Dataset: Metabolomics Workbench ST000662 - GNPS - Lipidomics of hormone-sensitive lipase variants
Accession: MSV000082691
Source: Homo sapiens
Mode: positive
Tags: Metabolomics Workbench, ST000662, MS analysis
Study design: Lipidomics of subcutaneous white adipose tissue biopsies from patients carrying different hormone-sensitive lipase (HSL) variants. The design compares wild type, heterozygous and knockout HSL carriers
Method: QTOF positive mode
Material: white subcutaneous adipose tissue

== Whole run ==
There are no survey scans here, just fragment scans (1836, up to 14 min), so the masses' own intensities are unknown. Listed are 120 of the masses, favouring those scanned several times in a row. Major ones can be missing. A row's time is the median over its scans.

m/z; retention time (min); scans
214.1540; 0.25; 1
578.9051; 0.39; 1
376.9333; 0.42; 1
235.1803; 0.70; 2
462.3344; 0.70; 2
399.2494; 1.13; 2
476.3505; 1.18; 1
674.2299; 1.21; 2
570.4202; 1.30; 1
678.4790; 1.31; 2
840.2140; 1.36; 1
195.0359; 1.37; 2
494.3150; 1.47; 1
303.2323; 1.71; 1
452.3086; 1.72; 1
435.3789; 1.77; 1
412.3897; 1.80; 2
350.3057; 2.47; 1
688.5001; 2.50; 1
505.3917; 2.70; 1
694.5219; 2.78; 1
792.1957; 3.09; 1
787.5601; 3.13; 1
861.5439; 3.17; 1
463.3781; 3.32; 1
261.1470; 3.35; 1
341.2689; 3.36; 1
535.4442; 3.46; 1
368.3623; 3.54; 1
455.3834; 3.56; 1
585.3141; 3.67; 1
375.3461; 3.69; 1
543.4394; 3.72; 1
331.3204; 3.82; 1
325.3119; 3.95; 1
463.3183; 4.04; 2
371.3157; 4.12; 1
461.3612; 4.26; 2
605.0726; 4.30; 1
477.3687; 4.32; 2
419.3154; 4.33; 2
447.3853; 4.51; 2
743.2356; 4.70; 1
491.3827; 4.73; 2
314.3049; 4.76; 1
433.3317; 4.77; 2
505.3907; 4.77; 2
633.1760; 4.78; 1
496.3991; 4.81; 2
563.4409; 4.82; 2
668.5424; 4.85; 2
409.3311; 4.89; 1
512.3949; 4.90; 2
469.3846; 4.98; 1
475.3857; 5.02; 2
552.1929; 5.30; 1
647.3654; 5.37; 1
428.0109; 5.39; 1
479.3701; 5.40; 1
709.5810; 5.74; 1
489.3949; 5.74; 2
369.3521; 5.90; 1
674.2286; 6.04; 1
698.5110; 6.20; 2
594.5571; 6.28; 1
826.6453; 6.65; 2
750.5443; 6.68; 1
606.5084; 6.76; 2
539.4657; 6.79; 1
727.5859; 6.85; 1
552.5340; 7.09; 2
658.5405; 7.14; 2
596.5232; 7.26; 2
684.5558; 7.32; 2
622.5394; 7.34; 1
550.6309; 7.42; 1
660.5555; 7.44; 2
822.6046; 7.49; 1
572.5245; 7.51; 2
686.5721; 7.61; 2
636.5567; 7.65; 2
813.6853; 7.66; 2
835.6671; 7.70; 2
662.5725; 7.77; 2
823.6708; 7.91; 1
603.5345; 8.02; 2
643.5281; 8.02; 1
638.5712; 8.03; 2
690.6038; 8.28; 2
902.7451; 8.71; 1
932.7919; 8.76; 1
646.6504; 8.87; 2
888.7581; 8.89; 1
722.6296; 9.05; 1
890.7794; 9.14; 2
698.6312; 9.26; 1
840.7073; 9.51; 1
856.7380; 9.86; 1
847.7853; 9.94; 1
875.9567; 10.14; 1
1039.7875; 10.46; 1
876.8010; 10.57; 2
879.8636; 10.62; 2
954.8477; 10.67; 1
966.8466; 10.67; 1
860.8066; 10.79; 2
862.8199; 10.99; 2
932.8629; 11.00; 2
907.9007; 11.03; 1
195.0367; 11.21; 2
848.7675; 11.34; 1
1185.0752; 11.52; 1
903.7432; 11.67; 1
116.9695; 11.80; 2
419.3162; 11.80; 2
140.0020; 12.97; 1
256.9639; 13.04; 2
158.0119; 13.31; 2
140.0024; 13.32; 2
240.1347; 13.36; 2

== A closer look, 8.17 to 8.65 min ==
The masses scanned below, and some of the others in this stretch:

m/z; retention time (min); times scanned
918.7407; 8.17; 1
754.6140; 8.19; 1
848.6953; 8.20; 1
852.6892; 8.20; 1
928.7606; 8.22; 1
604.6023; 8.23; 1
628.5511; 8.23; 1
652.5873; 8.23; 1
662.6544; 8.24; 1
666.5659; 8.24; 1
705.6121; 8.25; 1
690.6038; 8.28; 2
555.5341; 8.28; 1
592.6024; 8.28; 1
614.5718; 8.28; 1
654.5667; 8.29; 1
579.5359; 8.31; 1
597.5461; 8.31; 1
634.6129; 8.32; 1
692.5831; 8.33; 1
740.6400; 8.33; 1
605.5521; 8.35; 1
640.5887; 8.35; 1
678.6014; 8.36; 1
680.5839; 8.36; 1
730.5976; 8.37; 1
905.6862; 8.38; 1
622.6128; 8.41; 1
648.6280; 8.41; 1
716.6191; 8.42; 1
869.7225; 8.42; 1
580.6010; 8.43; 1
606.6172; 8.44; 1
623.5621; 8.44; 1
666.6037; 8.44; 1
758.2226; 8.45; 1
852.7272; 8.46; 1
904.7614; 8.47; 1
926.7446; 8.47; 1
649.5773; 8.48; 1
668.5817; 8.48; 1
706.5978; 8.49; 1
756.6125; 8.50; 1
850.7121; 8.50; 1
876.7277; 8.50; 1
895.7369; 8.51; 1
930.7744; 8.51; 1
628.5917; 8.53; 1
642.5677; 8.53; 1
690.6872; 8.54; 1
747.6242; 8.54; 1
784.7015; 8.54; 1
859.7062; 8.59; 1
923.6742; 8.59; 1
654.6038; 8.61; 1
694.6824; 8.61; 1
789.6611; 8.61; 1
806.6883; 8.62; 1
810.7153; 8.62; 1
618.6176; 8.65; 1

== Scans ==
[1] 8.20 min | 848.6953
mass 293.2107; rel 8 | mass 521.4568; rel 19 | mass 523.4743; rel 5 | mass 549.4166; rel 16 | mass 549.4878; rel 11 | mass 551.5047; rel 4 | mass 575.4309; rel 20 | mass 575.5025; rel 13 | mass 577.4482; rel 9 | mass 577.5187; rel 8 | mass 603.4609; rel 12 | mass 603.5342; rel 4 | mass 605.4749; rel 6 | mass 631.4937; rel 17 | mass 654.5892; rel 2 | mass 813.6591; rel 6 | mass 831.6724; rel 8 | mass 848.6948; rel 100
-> Best ion formula, uncertain: C51H94NO8+.
Peaks: 848.6948 C51H94NO8+ precursor; 831.6724 C51H91O8+; 813.6591 C51H89O7+; 631.4937 C39H67O6+; 603.5342 C39H71O4+; 603.4609 C37H63O6+; 577.5187 C37H69O4+; 577.4482 C35H61O6+; 575.5025 C37H67O4+; 575.4309 C35H59O6+; 551.5047 C35H67O4+; 549.4878 C35H65O4+; 549.4166 C33H57O6+; 523.4743 C33H63O4+; 521.4568 C33H61O4+; 293.2107 C18H29O3+

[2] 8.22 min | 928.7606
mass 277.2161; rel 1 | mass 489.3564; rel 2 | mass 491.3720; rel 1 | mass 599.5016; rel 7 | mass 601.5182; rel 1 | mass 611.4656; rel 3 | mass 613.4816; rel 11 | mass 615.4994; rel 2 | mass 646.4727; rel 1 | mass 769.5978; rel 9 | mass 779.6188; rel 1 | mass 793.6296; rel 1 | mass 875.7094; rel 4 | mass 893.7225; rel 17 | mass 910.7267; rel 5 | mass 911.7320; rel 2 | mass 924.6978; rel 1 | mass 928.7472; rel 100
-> Best ion formula, uncertain: C57H102NO8+.
Peaks: 910.7267 C57H98O8+•; 893.7225 C57H97O7+; 875.7094 C57H95O6+; 769.5978 C48H81O7+; 646.4727 C38H64NO7+; 615.4994 C39H67O5+; 613.4816 C39H65O5+; 611.4656 C39H63O5+; 601.5182 C39H69O4+; 599.5016 C39H67O4+; 491.3720 C30H51O5+; 489.3564 C30H49O5+; 277.2161 C18H29O2+

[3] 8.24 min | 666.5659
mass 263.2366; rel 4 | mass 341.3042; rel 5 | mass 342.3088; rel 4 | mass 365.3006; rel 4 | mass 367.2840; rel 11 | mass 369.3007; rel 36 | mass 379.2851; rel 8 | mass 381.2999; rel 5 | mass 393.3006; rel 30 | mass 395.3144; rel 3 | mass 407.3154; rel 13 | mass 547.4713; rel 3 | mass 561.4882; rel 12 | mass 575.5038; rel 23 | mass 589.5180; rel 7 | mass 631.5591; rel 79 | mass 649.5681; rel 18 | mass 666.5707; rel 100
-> Best ion formula, uncertain: C40H76NO6+. Estimated probability 0.88.
Peaks: 666.5707 C40H76NO6+ precursor; 649.5681 C40H75NO5+•; 589.5180 C38H69O4+; 575.5038 C37H67O4+; 561.4882 C36H65O4+; 547.4713 C35H63O4+; 407.3154 C25H43O4+; 395.3144 C24H43O4+; 393.3006 C24H41O4+; 381.2999 C23H41O4+; 379.2851 C23H39O4+; 369.3007 C22H41O4+; 367.2840 C22H39O4+; 341.3042 C21H41O3+; 263.2366 C18H31O+

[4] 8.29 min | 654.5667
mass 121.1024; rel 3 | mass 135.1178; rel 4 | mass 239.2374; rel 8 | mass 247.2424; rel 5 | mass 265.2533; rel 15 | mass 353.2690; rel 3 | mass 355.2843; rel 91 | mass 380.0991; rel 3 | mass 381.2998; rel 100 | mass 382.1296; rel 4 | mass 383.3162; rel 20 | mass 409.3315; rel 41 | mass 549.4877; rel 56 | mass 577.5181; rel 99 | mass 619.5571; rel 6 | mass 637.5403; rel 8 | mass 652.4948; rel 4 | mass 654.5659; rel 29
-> Best ion formula, uncertain: C39H76NO6+.
Peaks: 654.5659 C39H76NO6+ precursor; 637.5403 C39H73O6+; 577.5181 C37H69O4+; 549.4877 C35H65O4+; 409.3315 C25H45O4+; 383.3162 C23H43O4+; 381.2998 C23H41O4+; 355.2843 C21H39O4+; 265.2533 C18H33O+; 247.2424 C18H31+; 239.2374 C16H31O+

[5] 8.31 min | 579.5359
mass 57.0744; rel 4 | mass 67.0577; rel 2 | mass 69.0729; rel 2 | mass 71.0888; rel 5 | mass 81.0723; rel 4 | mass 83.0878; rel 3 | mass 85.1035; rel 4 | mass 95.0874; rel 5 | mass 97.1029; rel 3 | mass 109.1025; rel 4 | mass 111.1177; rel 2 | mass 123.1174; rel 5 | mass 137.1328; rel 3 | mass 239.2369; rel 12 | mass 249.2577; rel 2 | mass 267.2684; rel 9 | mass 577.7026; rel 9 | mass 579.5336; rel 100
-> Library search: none. No formula scored well. Fragments with one fitting formula: 137.1328 C10H17+, 123.1174 C9H15+, 111.1177 C8H15+.

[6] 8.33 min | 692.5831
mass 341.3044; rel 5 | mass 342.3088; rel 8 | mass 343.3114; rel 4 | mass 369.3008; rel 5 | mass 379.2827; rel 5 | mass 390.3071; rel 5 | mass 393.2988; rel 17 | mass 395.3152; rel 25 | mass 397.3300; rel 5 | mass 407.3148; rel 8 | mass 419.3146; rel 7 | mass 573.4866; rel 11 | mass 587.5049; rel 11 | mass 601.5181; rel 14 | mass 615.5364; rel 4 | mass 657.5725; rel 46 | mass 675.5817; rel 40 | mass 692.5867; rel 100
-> Best ion formula, uncertain: C42H78NO6+. Estimated probability 0.69.
Peaks: 692.5867 C42H78NO6+ precursor; 675.5817 C42H77NO5+•; 657.5725 C42H75NO4+•; 615.5364 C40H71O4+; 601.5181 C39H69O4+; 587.5049 C38H67O4+; 573.4866 C37H65O4+; 419.3146 C26H43O4+; 407.3148 C25H43O4+; 397.3300 C24H45O4+; 395.3152 C24H43O4+; 393.2988 C24H41O4+; 369.3008 C22H41O4+; 341.3044 C21H41O3+

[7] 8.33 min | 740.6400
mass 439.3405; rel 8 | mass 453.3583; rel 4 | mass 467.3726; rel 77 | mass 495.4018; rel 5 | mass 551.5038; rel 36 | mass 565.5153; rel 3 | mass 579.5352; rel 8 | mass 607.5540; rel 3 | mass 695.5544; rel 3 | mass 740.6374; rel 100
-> Best ion formula, uncertain: C44H86NO7+.
Peaks: 740.6374 C44H86NO7+ precursor; 579.5352 C37H71O4+; 551.5038 C35H67O4+; 467.3726 C28H51O5+; 453.3583 C27H49O5+; 439.3405 C26H47O5+

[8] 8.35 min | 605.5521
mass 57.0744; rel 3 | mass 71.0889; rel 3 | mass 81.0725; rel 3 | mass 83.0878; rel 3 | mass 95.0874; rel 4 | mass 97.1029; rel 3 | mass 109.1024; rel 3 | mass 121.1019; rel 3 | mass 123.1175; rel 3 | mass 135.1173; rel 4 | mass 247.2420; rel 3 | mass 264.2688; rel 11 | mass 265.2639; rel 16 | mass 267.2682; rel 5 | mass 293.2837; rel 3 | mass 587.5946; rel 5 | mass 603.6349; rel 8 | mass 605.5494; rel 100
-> Best ion formula, uncertain: C39H73O4+.

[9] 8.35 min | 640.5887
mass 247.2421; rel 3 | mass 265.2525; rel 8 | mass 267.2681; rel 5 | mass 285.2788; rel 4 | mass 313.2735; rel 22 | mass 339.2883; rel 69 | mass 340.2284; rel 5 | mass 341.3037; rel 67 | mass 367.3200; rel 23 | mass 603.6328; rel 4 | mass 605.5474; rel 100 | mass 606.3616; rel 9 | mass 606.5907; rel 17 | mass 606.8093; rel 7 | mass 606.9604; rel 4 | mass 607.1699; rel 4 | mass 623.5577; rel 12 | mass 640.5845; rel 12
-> The fragments point to diacylglycerol: DG 18:0_18:1, C39H74O5, [M+NH4]+. Chain lengths come from the fragments; sn-positions and double-bond positions are open.
Peaks: 640.5845 C39H78NO5+ precursor; 367.3200 C23H43O3+; 339.2883 C21H39O3+; 313.2735 C19H37O3+; 267.2681 C18H35O+; 265.2525 C18H33O+

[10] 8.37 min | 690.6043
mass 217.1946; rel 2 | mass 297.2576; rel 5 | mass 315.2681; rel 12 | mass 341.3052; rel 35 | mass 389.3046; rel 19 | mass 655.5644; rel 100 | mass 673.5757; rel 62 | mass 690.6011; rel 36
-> Level 3: DG 18:0_22:4 | C43H76O5 | [M+NH4]+. Chain lengths come from the fragments; sn-positions and double-bond positions are open.
Peaks: 690.6011 C43H80NO5+ precursor; 673.5757 C43H77O5+; 655.5644 C43H75O4+; 389.3046 C25H41O3+; 341.3052 C21H41O3+; 315.2681 C22H35O+; 297.2576 C22H33+

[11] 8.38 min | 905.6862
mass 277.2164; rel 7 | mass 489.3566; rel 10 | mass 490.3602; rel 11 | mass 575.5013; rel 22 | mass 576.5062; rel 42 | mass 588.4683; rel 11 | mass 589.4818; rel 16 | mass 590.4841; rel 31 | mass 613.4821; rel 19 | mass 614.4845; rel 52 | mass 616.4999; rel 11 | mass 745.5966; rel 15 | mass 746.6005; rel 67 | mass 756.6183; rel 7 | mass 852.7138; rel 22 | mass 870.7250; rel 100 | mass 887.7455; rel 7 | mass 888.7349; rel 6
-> Best ion formula, uncertain: C55H94NaO8+. This ion alone may not settle the call.

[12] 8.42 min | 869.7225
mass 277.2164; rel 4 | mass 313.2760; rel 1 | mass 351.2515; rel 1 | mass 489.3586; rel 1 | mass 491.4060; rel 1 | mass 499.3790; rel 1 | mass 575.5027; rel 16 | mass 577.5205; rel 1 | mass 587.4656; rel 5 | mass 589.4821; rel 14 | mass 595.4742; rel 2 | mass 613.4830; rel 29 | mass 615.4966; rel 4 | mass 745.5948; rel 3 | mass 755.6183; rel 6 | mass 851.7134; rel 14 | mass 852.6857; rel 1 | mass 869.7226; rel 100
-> Best ion formula, uncertain: C55H97O7+.
Peaks: 869.7226 C55H97O7+ precursor; 851.7134 C55H95O6+; 755.6183 C48H83O6+; 615.4966 C39H67O5+; 613.4830 C39H65O5+; 595.4742 C39H63O4+; 589.4821 C37H65O5+; 587.4656 C37H63O5+; 575.5027 C37H67O4+; 277.2164 C18H29O2+

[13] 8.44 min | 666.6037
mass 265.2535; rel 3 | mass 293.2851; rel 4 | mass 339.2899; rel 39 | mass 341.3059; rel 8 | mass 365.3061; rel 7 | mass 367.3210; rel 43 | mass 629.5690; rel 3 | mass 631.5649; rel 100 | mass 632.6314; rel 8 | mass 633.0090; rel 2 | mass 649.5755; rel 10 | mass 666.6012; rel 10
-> Level 3: DG 18:1_20:1 | C41H76O5 | [M+NH4]+.
Peaks: 666.6012 C41H80NO5+ precursor; 649.5755 C41H77O5+; 631.5649 C41H75O4+; 367.3210 C23H43O3+; 365.3061 C23H41O3+; 341.3059 C21H41O3+; 339.2899 C21H39O3+

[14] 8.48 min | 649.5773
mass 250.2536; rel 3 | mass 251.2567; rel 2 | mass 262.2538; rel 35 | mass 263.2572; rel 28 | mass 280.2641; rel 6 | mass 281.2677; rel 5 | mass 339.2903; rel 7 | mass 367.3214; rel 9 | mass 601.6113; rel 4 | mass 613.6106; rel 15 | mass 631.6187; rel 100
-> Elutes with scan 13, and the two masses fit one molecule, C41H76O5, as [M+NH4]+ there and [M+H]+ here. So this ion is probably C41H77O5+.

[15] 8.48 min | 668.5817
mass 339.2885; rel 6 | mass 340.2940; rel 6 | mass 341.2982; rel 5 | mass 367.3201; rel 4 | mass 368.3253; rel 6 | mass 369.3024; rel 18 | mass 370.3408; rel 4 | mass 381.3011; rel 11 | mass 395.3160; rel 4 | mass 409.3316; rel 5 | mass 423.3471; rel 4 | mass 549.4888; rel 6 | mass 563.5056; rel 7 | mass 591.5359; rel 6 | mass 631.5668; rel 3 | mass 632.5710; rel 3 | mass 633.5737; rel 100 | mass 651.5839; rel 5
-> Ion formula C40H78NO6+; adduct and structure open. A better scan would help confirm this. Estimated probability 0.92.
Peaks: 633.5737 C40H75NO4+•; 591.5359 C38H71O4+; 563.5056 C36H67O4+; 549.4888 C35H65O4+; 409.3316 C25H45O4+; 381.3011 C23H41O4+; 369.3024 C22H41O4+; 339.2885 C21H39O3+

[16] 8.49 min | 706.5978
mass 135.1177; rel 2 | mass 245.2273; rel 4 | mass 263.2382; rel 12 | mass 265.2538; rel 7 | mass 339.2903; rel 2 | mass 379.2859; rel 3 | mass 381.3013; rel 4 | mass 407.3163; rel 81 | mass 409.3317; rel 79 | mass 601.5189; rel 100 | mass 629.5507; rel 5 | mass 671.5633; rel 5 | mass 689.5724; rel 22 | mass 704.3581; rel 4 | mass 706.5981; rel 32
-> Likely formula C43H76O6 ([M+NH4]+, ion C43H80NO6+). Estimated probability 0.99. Class: Glycerolipids.
Peaks: 706.5981 C43H80NO6+ precursor; 689.5724 C43H77O6+; 671.5633 C43H75O5+; 629.5507 C41H73O4+; 601.5189 C39H69O4+; 409.3317 C25H45O4+; 407.3163 C25H43O4+; 381.3013 C23H41O4+; 265.2538 C18H33O+; 263.2382 C18H31O+

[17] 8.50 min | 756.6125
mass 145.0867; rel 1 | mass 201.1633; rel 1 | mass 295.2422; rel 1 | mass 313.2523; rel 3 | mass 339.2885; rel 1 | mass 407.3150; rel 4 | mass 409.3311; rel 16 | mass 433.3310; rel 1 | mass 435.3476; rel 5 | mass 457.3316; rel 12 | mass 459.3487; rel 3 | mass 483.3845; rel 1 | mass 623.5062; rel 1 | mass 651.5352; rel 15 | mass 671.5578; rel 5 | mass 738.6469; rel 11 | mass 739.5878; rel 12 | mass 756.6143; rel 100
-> triacylglycerol; TG 44:6; C47H78O6; [M+NH4]+. Only the total of carbons and double bonds is known.
Peaks: 756.6143 C47H82NO6+ precursor; 739.5878 C47H79O6+; 651.5352 C43H71O4+; 623.5062 C41H67O4+; 483.3845 C32H51O3+; 459.3487 C29H47O4+; 457.3316 C29H45O4+; 435.3476 C27H47O4+; 433.3310 C27H45O4+; 409.3311 C25H45O4+; 407.3150 C25H43O4+; 339.2885 C21H39O3+; 313.2523 C22H33O+; 295.2422 C22H31+; 201.1633 C15H21+; 145.0867 C7H13O3+

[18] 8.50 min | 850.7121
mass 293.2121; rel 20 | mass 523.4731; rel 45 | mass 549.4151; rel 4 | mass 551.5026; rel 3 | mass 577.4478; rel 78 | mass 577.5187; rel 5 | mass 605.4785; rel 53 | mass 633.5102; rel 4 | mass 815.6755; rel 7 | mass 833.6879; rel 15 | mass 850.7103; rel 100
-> Best ion formula, uncertain: C51H96NO8+.
Peaks: 850.7103 C51H96NO8+ precursor; 833.6879 C51H93O8+; 815.6755 C51H91O7+; 633.5102 C39H69O6+; 605.4785 C37H65O6+; 577.5187 C37H69O4+; 577.4478 C35H61O6+; 551.5026 C35H67O4+; 549.4151 C33H57O6+; 523.4731 C33H63O4+; 293.2121 C18H29O3+

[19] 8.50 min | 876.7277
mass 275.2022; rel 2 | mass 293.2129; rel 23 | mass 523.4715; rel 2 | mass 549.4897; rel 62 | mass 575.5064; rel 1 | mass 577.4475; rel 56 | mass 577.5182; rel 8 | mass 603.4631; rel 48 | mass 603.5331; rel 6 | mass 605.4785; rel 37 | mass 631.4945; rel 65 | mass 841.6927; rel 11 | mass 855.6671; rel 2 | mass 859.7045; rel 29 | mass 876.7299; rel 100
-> Best ion formula, uncertain: C53H98NO8+.
Peaks: 876.7299 C53H98NO8+ precursor; 859.7045 C53H95O8+; 841.6927 C53H93O7+; 631.4945 C39H67O6+; 605.4785 C37H65O6+; 603.5331 C39H71O4+; 603.4631 C37H63O6+; 577.5182 C37H69O4+; 577.4475 C35H61O6+; 549.4897 C35H65O4+; 293.2129 C18H29O3+

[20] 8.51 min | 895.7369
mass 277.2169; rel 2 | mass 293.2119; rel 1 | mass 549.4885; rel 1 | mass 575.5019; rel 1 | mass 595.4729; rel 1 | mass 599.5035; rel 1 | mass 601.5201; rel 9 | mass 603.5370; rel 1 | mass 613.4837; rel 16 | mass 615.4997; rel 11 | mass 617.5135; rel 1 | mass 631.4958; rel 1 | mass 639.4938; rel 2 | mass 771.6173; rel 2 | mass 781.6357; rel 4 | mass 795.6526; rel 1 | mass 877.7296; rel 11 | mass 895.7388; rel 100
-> Best ion formula, uncertain: C57H99O7+.
Peaks: 895.7388 C57H99O7+ precursor; 877.7296 C57H97O6+; 795.6526 C51H87O6+; 781.6357 C50H85O6+; 771.6173 C48H83O7+; 631.4958 C39H67O6+; 617.5135 C39H69O5+; 615.4997 C39H67O5+; 613.4837 C39H65O5+; 603.5370 C39H71O4+; 601.5201 C39H69O4+; 599.5035 C39H67O4+; 595.4729 C39H63O4+; 575.5019 C37H67O4+; 549.4885 C35H65O4+; 293.2119 C18H29O3+; 277.2169 C18H29O2+

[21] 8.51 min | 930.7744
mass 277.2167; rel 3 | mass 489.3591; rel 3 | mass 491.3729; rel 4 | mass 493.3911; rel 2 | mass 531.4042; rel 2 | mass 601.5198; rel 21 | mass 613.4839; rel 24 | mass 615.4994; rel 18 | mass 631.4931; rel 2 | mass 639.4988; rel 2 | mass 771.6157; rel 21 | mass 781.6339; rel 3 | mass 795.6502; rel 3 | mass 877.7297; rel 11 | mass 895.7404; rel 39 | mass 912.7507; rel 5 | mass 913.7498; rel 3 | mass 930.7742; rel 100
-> Likely formula C57H100O8 ([M+NH4]+, ion C57H104NO8+). Estimated probability 0.94. Class: Glycerolipids.
Peaks: 930.7742 C57H104NO8+ precursor; 913.7498 C57H101O8+; 895.7404 C57H99O7+; 877.7297 C57H97O6+; 771.6157 C48H83O7+; 631.4931 C39H67O6+; 615.4994 C39H67O5+; 613.4839 C39H65O5+; 601.5198 C39H69O4+; 531.4042 C33H55O5+; 493.3911 C30H53O5+; 491.3729 C30H51O5+; 489.3591 C30H49O5+; 277.2167 C18H29O2+

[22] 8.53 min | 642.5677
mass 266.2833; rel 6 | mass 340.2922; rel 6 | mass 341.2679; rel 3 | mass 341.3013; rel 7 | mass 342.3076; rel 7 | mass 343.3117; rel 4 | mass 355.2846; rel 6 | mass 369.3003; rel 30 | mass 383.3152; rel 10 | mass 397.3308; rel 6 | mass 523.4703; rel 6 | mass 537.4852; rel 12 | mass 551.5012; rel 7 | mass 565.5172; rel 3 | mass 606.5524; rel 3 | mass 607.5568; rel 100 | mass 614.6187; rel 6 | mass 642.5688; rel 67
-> Best ion formula, uncertain: C38H76NO6+. Estimated probability 0.87.
Peaks: 642.5688 C38H76NO6+ precursor; 523.4703 C33H63O4+; 397.3308 C24H45O4+; 383.3152 C23H43O4+; 369.3003 C22H41O4+; 355.2846 C21H39O4+

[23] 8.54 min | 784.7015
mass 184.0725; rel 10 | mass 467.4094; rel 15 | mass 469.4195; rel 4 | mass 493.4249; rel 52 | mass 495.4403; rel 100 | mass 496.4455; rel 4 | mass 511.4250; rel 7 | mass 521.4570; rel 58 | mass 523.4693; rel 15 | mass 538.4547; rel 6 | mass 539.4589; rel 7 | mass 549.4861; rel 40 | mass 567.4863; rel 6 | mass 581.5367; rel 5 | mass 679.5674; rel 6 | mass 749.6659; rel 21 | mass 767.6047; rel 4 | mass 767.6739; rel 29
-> Best ion formula, uncertain: C47H94NO7+.

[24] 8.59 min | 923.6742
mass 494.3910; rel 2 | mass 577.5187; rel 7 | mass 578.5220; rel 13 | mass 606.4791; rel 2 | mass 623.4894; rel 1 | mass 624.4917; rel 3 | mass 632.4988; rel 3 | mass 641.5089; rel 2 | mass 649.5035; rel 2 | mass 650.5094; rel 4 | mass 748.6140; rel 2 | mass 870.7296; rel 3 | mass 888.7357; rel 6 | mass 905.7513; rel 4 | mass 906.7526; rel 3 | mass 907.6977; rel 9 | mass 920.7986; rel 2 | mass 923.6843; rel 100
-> Best ion formula, uncertain: C55H96KO8+.
Peaks: 923.6843 C55H96KO8+ precursor; 748.6140 C48H85KO3+•; 650.5094 C39H70O7+•; 649.5035 C39H69O7+; 641.5089 C43H70KO+; 624.4917 C39H69KO3+•; 623.4894 C37H67O7+; 606.4791 C39H67KO2+•; 578.5220 C39H71K+•; 577.5187 C37H69O4+

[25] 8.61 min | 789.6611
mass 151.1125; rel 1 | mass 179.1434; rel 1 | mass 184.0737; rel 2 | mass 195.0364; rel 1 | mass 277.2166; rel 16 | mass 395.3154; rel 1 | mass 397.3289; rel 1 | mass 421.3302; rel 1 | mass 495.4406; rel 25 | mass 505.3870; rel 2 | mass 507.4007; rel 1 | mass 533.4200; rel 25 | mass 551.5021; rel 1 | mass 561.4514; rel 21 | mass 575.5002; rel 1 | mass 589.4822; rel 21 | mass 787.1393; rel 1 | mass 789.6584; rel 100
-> Best ion formula, uncertain: C49H89O7+. This ion alone may not settle the call. Estimated probability 0.81.
Peaks: 789.6584 C49H89O7+ precursor; 589.4822 C37H65O5+; 561.4514 C35H61O5+; 551.5021 C35H67O4+; 533.4200 C33H57O5+; 495.4406 C31H59O4+; 421.3302 C26H45O4+; 395.3154 C24H43O4+; 277.2166 C18H29O2+; 179.1434 C12H19O+; 151.1125 C10H15O+

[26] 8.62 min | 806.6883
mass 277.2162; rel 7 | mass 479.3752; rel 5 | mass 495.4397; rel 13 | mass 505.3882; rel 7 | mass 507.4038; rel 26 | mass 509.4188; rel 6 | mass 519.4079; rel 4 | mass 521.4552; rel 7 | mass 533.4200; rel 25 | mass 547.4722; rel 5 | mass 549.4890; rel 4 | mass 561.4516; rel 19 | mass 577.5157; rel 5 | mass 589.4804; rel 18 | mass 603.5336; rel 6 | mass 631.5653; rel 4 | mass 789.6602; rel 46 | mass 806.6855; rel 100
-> Best ion formula, uncertain: C49H92NO7+.
Peaks: 806.6855 C49H92NO7+ precursor; 789.6602 C49H89O7+; 631.5653 C41H75O4+; 603.5336 C39H71O4+; 561.4516 C35H61O5+; 549.4890 C35H65O4+; 547.4722 C35H63O4+; 533.4200 C33H57O5+; 521.4552 C33H61O4+; 519.4079 C32H55O5+; 509.4188 C31H57O5+; 507.4038 C31H55O5+; 505.3882 C31H53O5+; 495.4397 C31H59O4+; 479.3752 C29H51O5+; 277.2162 C18H29O2+

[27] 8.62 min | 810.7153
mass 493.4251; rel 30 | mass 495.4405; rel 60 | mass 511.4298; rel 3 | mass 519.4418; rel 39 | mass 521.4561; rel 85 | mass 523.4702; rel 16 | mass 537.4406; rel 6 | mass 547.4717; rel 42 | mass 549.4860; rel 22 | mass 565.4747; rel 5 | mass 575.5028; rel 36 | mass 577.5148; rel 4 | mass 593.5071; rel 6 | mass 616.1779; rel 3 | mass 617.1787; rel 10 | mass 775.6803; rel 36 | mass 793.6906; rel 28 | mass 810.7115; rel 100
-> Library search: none. No formula scored well. Neutral losses: NH3 to 793.6906, H2O + NH3 to 775.6803.

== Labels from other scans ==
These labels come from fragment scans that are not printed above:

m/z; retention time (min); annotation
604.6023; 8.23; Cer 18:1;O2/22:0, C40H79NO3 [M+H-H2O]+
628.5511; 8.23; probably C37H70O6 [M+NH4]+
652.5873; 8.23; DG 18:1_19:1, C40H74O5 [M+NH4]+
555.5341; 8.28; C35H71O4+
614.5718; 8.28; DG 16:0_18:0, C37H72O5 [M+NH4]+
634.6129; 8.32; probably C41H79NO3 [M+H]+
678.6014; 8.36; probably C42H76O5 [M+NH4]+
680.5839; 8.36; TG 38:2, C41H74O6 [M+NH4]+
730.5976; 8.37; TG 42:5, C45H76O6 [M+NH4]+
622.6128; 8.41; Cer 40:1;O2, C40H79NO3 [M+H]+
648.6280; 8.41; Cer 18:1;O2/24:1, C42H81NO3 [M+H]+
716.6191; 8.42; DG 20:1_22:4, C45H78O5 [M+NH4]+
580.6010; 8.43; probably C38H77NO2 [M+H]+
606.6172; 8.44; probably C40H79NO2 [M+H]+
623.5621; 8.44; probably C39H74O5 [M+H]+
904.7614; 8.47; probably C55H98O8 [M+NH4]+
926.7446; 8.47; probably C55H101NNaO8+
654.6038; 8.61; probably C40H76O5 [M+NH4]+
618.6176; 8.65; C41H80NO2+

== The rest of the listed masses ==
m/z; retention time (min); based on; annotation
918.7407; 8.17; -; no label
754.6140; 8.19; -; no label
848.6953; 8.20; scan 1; tentatively C51H94NO8+
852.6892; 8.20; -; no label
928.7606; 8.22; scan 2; tentatively C57H102NO8+
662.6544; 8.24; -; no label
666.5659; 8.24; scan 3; tentatively C40H76NO6+
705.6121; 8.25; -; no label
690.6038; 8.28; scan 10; DG 18:0_22:4, C43H76O5 [M+NH4]+
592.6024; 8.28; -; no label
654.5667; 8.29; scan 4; tentatively C39H76NO6+
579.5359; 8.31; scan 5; no label
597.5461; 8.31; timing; probably [M+H]+ of the molecule that gives 614.5718 (DG 16:0_18:0)
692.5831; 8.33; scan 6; tentatively C42H78NO6+
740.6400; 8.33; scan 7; tentatively C44H86NO7+
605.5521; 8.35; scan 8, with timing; probably [M+H-H2O]+ of the molecule that gives 640.5887 (DG 18:0_18:1)
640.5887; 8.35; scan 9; DG 18:0_18:1, C39H74O5 [M+NH4]+
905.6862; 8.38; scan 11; tentatively C55H94NaO8+
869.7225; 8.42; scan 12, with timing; probably [M+H-H2O]+ of the molecule that gives 904.7614 (C55H98O8)
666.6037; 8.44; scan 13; DG 18:1_20:1, C41H76O5 [M+NH4]+
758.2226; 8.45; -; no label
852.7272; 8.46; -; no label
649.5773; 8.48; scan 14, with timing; probably [M+H]+ of the molecule that gives 666.6037 (DG 18:1_20:1)
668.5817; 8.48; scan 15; probably C40H78NO6+
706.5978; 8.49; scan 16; probably C43H76O6 [M+NH4]+
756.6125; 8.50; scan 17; TG 44:6, C47H78O6 [M+NH4]+
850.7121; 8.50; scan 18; tentatively C51H96NO8+
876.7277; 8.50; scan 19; tentatively C53H98NO8+
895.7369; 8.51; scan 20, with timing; probably [M+H-H2O]+ of the molecule that gives 930.7744 (C57H100O8)
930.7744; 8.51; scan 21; probably C57H100O8 [M+NH4]+
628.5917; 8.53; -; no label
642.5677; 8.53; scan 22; tentatively C38H76NO6+
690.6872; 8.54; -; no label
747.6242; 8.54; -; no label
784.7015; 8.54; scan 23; tentatively C47H94NO7+
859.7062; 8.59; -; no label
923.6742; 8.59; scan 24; tentatively C55H96KO8+
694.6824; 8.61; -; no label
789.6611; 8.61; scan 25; tentatively C49H89O7+
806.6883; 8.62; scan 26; tentatively C49H92NO7+
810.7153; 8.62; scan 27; no label

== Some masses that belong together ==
- At 8.28 min, 2 masses probably come from one molecule, DG 16:0_18:0 (C37H72O5): 614.5718 [M+NH4]+ and 597.5461 [M+H]+.
- At 8.35 min, 2 masses probably come from one molecule, DG 18:0_18:1 (C39H74O5): 640.5887 [M+NH4]+ and 605.5521 [M+H-H2O]+.
- At 8.44 min, 2 masses probably come from one molecule, DG 18:1_20:1 (C41H76O5): 666.6037 [M+NH4]+ and 649.5773 [M+H]+.
- At 8.47 min, 2 masses probably come from one molecule, C55H98O8: 904.7614 [M+NH4]+ and 869.7225 [M+H-H2O]+.
- At 8.51 min, 2 masses probably come from one molecule, C57H100O8: 930.7744 [M+NH4]+ and 895.7369 [M+H-H2O]+.